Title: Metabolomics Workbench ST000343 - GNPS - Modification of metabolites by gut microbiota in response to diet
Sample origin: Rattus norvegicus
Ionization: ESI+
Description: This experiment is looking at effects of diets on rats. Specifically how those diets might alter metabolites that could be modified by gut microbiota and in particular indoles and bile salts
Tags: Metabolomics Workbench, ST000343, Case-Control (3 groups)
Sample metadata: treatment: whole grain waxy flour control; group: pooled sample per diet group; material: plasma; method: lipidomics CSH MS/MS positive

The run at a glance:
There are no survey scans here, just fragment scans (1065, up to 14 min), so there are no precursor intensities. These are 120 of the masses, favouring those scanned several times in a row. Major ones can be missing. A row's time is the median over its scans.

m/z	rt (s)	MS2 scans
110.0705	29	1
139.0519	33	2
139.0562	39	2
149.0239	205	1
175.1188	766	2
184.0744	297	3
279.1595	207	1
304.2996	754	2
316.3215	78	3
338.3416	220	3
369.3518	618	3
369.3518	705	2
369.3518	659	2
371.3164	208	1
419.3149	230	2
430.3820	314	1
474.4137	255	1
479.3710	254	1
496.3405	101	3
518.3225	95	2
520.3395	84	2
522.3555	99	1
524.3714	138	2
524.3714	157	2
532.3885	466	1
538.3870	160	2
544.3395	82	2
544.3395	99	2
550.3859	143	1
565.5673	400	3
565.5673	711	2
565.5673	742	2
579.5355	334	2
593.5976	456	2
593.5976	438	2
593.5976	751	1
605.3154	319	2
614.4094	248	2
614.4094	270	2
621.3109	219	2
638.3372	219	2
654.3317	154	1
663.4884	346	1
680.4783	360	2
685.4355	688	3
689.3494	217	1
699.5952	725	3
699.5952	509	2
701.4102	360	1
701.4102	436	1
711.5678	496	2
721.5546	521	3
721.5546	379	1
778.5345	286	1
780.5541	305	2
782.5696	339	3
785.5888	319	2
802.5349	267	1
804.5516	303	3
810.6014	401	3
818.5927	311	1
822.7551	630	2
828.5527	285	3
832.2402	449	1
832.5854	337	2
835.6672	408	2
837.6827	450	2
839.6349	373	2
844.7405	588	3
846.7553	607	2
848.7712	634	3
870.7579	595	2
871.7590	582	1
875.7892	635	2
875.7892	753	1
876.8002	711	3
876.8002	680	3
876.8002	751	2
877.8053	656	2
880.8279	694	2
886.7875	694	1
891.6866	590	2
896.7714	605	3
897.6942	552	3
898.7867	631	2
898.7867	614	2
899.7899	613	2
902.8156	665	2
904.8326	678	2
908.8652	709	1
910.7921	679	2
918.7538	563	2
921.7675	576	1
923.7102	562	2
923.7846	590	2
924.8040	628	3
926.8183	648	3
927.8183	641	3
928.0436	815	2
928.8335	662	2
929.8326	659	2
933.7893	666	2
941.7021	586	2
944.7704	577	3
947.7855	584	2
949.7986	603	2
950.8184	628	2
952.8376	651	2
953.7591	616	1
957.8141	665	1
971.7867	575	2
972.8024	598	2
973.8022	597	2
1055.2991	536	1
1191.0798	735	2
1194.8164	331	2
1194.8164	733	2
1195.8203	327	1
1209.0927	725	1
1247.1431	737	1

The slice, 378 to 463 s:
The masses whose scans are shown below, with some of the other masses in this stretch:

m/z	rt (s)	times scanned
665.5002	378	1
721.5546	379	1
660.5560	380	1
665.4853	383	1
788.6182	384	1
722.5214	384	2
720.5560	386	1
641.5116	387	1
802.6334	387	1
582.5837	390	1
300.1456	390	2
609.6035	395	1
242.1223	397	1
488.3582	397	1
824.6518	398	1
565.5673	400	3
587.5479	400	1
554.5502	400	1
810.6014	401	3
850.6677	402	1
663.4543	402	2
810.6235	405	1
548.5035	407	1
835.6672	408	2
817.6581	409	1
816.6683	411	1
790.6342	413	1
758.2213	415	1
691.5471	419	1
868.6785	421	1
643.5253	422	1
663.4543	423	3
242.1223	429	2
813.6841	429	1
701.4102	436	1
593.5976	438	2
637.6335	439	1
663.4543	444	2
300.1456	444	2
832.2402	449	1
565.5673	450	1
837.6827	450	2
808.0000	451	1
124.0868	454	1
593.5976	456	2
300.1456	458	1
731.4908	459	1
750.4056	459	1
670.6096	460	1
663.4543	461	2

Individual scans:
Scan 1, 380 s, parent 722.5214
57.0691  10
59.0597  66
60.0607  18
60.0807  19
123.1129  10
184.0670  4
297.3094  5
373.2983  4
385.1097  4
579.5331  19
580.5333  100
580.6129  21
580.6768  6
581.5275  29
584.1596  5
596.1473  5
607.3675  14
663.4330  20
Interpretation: Unassigned.

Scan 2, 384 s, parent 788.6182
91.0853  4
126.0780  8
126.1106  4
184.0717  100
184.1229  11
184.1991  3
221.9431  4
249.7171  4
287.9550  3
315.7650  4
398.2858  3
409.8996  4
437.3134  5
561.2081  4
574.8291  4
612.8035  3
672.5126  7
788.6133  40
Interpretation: Lipid: PC 36:1 (C44H86NO8P, [M+H]+).
Peak assignments: 788.6133: C44H87NO8P+ precursor

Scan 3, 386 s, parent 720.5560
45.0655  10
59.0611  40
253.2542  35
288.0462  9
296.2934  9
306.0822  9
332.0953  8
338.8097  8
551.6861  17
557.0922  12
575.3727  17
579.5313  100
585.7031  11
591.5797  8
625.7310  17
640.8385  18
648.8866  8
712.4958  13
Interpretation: Fragments are those of a phosphatidylethanolamine. Mass fits PE 34:0, C39H78NO8P, as [M+H]+. Sum composition; the individual chains are not resolved.
Peak assignments: 296.2934: C19H38NO+; 579.5313: C37H71O4+ loss of C2H8NO4P

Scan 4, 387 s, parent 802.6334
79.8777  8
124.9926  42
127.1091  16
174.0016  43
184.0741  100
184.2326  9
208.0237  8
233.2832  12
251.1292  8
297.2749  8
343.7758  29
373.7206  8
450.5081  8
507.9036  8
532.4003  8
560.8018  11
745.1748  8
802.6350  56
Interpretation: Fragments are those of a phosphatidylcholine. Mass fits PC 37:1, C45H88NO8P, as [M+H]+.
Peak assignments: 208.0237: C9H6NO5+; 802.6350: C45H89NO8P+ precursor

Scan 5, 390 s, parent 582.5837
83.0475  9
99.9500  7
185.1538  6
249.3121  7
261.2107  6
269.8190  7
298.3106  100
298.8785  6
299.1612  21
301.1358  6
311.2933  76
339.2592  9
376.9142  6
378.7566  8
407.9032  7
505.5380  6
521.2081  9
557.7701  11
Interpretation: Ranked ion formulas (unconfirmed): C37H76NO3+ 0.26.

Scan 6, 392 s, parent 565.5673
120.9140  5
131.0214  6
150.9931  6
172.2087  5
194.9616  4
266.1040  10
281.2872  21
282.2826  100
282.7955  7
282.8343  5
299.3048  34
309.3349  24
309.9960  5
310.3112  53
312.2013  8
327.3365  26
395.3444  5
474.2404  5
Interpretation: The ion is C36H73N2O2+. A better scan would help confirm this. Some main peaks are unassigned, so the spectrum may be mixed.

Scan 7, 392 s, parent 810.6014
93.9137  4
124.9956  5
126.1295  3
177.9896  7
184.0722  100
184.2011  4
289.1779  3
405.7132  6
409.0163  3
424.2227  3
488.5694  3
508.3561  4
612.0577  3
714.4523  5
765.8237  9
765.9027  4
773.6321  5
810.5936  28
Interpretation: [M+H]+ of PC 38:4, C46H84NO8P (rule-based lipid annotation).
Peak assignments: 177.9896: C4H5NO5P+; 184.0722: C5H15NO4P+; 810.5936: C46H85NO8P+ precursor

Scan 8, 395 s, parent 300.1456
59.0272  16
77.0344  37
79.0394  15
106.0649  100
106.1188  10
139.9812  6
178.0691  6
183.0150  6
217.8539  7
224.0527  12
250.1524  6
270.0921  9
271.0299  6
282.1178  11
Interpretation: Unassigned.

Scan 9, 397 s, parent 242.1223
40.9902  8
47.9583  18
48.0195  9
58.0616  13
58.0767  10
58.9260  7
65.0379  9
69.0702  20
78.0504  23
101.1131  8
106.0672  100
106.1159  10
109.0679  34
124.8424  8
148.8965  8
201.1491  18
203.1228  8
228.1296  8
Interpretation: No confident match or formula.

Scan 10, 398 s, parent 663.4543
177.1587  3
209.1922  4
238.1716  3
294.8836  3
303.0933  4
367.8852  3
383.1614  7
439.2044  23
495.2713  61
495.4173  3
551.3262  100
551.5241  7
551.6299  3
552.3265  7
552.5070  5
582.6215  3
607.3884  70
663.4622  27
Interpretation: Likely Tris(2,4-di-tert-butylphenyl)phosphate, CC(C)(C)c1ccc(OP(=O)(Oc2ccc(C(C)(C)C)cc2C(C)(C)C)Oc2ccc(C(C)(C)C)cc2C(C)(C)C)c(C(C)(C)C)c1 (C42H63O4P, [M+H]+). A better scan would help confirm this. Confidence 0.74.
Structure candidates for C42H63O4P [M+H]+, most likely first: Tris(2,4-di-tert-butylphenyl)phosphate, CC(C)(C)c1ccc(OP(=O)(Oc2ccc(C(C)(C)C)cc2C(C)(C)C)Oc2ccc(C(C)(C)C)cc2C(C)(C)C)c(C(C)(C)C)c1 (74%); tris(3,5-ditert-butylphenyl) phosphate, CC(C)(C)c1cc(OP(=O)(Oc2cc(C(C)(C)C)cc(C(C)(C)C)c2)Oc2cc(C(C)(C)C)cc(C(C)(C)C)c2)cc(C(C)(C)C)c1 (4%); other (22%)
Peak assignments: 551.3262: C34H48O4P+ loss of C8H16; 607.3884: C38H56O4P+ loss of C4H8

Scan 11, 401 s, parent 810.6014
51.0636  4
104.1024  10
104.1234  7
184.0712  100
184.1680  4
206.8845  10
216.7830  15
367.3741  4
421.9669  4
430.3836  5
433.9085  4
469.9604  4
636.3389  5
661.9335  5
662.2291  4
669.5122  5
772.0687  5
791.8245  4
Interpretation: The ion is C46H85NO8P+.

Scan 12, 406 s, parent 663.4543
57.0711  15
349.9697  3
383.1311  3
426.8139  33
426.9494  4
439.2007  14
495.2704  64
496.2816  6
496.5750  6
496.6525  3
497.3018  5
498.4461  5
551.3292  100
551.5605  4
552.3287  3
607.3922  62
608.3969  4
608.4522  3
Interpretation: The ion is C42H64O4P+. A better scan would help confirm this.

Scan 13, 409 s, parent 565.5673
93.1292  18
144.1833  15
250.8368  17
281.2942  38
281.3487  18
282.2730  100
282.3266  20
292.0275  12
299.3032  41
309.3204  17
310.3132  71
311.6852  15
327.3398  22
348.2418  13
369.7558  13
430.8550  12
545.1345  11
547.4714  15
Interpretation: Tentative composition C36H73N2O2+. Some main peaks are unassigned, so the spectrum may be mixed.

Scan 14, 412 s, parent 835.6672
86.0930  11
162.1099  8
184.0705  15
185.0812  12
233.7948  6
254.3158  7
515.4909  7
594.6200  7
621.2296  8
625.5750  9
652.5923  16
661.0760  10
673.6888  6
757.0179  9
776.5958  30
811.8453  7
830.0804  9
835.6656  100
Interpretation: Tentative composition C47H93N2NaO6P+.

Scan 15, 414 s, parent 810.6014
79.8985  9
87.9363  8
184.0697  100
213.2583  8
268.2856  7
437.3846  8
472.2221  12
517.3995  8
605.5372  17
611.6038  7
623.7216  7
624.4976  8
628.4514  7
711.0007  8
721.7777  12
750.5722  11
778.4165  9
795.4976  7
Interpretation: The ion is C46H85NO8P+.

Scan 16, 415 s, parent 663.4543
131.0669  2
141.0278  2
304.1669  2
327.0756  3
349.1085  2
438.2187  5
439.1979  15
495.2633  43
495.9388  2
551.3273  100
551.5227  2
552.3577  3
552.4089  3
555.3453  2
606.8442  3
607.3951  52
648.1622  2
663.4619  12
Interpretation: Likely Tris(2,4-di-tert-butylphenyl)phosphate, CC(C)(C)c1ccc(OP(=O)(Oc2ccc(C(C)(C)C)cc2C(C)(C)C)Oc2ccc(C(C)(C)C)cc2C(C)(C)C)c(C(C)(C)C)c1 (C42H63O4P, [M+H]+). A better scan would help confirm this. Confidence 0.87.
Structure candidates for C42H63O4P [M+H]+, most likely first: Tris(2,4-di-tert-butylphenyl)phosphate, CC(C)(C)c1ccc(OP(=O)(Oc2ccc(C(C)(C)C)cc2C(C)(C)C)Oc2ccc(C(C)(C)C)cc2C(C)(C)C)c(C(C)(C)C)c1 (87%); other (13%)
Peak assignments: 495.2633: C30H40O4P+ loss of C12H24; 551.3273: C34H48O4P+ loss of C8H16

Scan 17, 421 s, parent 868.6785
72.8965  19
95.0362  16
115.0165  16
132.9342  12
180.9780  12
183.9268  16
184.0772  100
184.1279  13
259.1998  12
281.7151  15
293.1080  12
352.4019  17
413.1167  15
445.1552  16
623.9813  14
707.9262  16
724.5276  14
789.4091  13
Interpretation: Tentative composition C50H95NO8P+. Some main peaks are unassigned, so the spectrum may be mixed.

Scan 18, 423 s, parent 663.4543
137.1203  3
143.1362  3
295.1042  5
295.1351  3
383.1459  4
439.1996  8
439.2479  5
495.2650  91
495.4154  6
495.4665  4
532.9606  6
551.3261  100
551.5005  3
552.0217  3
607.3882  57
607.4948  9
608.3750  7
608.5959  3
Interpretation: Likely Tris(2,4-di-tert-butylphenyl)phosphate, CC(C)(C)c1ccc(OP(=O)(Oc2ccc(C(C)(C)C)cc2C(C)(C)C)Oc2ccc(C(C)(C)C)cc2C(C)(C)C)c(C(C)(C)C)c1 (C42H63O4P, [M+H]+). A better scan would help confirm this. Confidence 0.74.
Structure candidates for C42H63O4P [M+H]+, most likely first: Tris(2,4-di-tert-butylphenyl)phosphate, CC(C)(C)c1ccc(OP(=O)(Oc2ccc(C(C)(C)C)cc2C(C)(C)C)Oc2ccc(C(C)(C)C)cc2C(C)(C)C)c(C(C)(C)C)c1 (74%); tris(3,5-ditert-butylphenyl) phosphate, CC(C)(C)c1cc(OP(=O)(Oc2cc(C(C)(C)C)cc(C(C)(C)C)c2)Oc2cc(C(C)(C)C)cc(C(C)(C)C)c2)cc(C(C)(C)C)c1 (4%); other (22%)
Peak assignments: 495.2650: C30H40O4P+ loss of C12H24; 551.3261: C34H48O4P+ loss of C8H16; 607.3882: C38H56O4P+ loss of C4H8

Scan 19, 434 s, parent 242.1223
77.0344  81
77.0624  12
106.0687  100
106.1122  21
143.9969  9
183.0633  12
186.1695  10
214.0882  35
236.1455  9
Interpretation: The ion is C12H20NO2S+. A better scan would help confirm this. Some main peaks are unassigned, so the spectrum may be mixed.

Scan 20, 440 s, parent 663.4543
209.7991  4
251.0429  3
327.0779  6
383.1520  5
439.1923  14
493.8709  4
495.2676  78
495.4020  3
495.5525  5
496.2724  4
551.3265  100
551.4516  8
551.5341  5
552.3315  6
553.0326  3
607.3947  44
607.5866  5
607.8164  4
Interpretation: The ion is C42H64O4P+. A better scan would help confirm this.

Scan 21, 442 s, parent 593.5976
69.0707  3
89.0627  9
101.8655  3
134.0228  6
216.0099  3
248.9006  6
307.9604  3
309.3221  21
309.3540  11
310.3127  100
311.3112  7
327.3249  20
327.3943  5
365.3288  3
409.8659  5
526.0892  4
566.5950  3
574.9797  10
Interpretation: Tentative composition C38H77N2O2+. A better scan would help confirm this.

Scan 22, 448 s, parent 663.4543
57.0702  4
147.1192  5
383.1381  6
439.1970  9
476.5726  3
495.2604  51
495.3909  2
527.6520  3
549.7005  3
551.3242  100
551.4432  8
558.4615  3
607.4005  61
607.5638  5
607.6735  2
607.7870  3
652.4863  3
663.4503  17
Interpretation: The ion is C42H64O4P+.

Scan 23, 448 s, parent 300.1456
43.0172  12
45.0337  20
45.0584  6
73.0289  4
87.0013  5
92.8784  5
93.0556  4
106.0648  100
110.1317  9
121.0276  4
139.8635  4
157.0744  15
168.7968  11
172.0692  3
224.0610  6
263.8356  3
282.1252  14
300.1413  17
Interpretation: Not annotated.

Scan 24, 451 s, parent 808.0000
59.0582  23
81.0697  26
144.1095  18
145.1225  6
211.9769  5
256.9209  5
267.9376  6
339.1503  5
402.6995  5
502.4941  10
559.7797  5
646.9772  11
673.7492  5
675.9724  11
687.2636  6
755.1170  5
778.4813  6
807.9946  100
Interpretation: No confident match or formula.

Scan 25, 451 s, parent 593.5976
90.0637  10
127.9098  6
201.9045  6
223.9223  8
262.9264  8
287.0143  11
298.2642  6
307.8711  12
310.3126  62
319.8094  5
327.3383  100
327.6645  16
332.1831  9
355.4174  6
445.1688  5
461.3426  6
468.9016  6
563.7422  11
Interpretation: C38H77N2O2+; most likely C38H76N2O2 as [M+H]+. No structure assigned.

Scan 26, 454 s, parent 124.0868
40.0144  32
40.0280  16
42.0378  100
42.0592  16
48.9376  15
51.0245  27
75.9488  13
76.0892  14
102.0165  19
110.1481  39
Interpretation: Tentative composition C6H10N3+. A better scan would help confirm this. Some main peaks are unassigned, so the spectrum may be mixed.

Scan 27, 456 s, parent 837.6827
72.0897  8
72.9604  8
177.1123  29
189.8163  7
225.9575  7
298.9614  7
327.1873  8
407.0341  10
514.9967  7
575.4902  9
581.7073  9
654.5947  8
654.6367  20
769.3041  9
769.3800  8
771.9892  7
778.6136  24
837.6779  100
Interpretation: The ion is C47H95N2NaO6P+. A better scan would help confirm this.

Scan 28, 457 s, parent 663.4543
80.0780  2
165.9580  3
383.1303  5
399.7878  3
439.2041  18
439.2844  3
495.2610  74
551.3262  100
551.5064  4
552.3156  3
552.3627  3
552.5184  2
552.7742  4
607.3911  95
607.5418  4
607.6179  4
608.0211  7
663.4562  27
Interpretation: Tentatively Tris(2,4-di-tert-butylphenyl)phosphate, CC(C)(C)c1ccc(OP(=O)(Oc2ccc(C(C)(C)C)cc2C(C)(C)C)Oc2ccc(C(C)(C)C)cc2C(C)(C)C)c(C(C)(C)C)c1 or a related isomer (C42H63O4P, [M+H]+). A better scan would help confirm this. Confidence 0.69.
Structure candidates for C42H63O4P [M+H]+, most likely first: Tris(2,4-di-tert-butylphenyl)phosphate, CC(C)(C)c1ccc(OP(=O)(Oc2ccc(C(C)(C)C)cc2C(C)(C)C)Oc2ccc(C(C)(C)C)cc2C(C)(C)C)c(C(C)(C)C)c1 (38%); tris(2,3-ditert-butylphenyl) phosphate, CC(C)(C)c1cccc(OP(=O)(Oc2cccc(C(C)(C)C)c2C(C)(C)C)Oc2cccc(C(C)(C)C)c2C(C)(C)C)c1C(C)(C)C (4%); other (58%)
Peak assignments: 551.3262: C34H48O4P+ loss of C8H16; 607.3911: C38H56O4P+ loss of C4H8; 663.4562: C42H64O4P+ precursor

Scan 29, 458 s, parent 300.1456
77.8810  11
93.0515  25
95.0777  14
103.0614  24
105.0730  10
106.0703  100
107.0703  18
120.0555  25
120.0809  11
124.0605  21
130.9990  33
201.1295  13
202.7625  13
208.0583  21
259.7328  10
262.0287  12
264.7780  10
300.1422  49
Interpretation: Mass differences fit C6H12O6 to 120.0809.

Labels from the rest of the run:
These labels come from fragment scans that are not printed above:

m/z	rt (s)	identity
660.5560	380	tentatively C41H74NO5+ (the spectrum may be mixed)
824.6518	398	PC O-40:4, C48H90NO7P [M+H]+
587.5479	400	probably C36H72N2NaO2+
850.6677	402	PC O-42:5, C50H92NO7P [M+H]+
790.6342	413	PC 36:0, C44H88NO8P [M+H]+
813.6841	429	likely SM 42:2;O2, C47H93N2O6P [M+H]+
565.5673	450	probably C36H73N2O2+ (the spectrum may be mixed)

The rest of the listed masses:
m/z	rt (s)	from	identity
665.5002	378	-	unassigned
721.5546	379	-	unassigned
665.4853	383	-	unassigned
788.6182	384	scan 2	PC 36:1, C44H86NO8P [M+H]+
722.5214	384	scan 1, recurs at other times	unassigned (perhaps background, or a peak's tail)
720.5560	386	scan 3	PE 34:0, C39H78NO8P [M+H]+
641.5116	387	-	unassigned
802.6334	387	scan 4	PC 37:1, C45H88NO8P [M+H]+
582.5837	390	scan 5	unassigned
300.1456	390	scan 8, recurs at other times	unassigned (perhaps background, or a peak's tail)
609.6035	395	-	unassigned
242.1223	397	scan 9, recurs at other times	unassigned (perhaps background, or a peak's tail)
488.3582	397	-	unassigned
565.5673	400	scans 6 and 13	probably C36H73N2O2+ (the spectrum may be mixed)
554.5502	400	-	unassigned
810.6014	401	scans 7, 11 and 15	PC 38:4, C46H84NO8P [M+H]+
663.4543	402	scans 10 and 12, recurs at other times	likely Tris(2,4-di-tert-butylphenyl)phosphate, C42H63O4P [M+H]+, usually a lab contaminant (perhaps background, or a peak's tail)
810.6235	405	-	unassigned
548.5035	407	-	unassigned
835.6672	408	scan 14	tentatively C47H93N2NaO6P+
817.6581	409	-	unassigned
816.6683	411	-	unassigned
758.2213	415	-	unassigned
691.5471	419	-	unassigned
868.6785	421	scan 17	tentatively C50H95NO8P+ (the spectrum may be mixed)
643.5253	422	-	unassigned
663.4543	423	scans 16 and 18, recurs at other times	likely Tris(2,4-di-tert-butylphenyl)phosphate, C42H63O4P [M+H]+, usually a lab contaminant (perhaps background, or a peak's tail)
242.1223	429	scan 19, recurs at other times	probably C12H20NO2S+ (the spectrum may be mixed) (perhaps background, or a peak's tail)
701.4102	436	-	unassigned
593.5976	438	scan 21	tentatively C38H77N2O2+
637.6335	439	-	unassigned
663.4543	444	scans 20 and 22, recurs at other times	probably C42H64O4P+ (perhaps background, or a peak's tail)
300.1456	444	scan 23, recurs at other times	unassigned (perhaps background, or a peak's tail)
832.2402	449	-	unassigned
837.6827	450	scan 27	probably C47H95N2NaO6P+
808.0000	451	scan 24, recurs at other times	unassigned (perhaps background, or a peak's tail)
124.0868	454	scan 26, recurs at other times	tentatively C6H10N3+ (the spectrum may be mixed) (perhaps background, or a peak's tail)
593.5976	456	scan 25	probably C38H76N2O2 [M+H]+
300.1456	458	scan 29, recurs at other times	unassigned (perhaps background, or a peak's tail)
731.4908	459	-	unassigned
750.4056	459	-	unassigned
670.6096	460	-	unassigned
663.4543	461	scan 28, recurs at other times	tentatively Tris(2,4-di-tert-butylphenyl)phosphate or an isomer, C42H63O4P [M+H]+, usually a lab contaminant (perhaps background, or a peak's tail)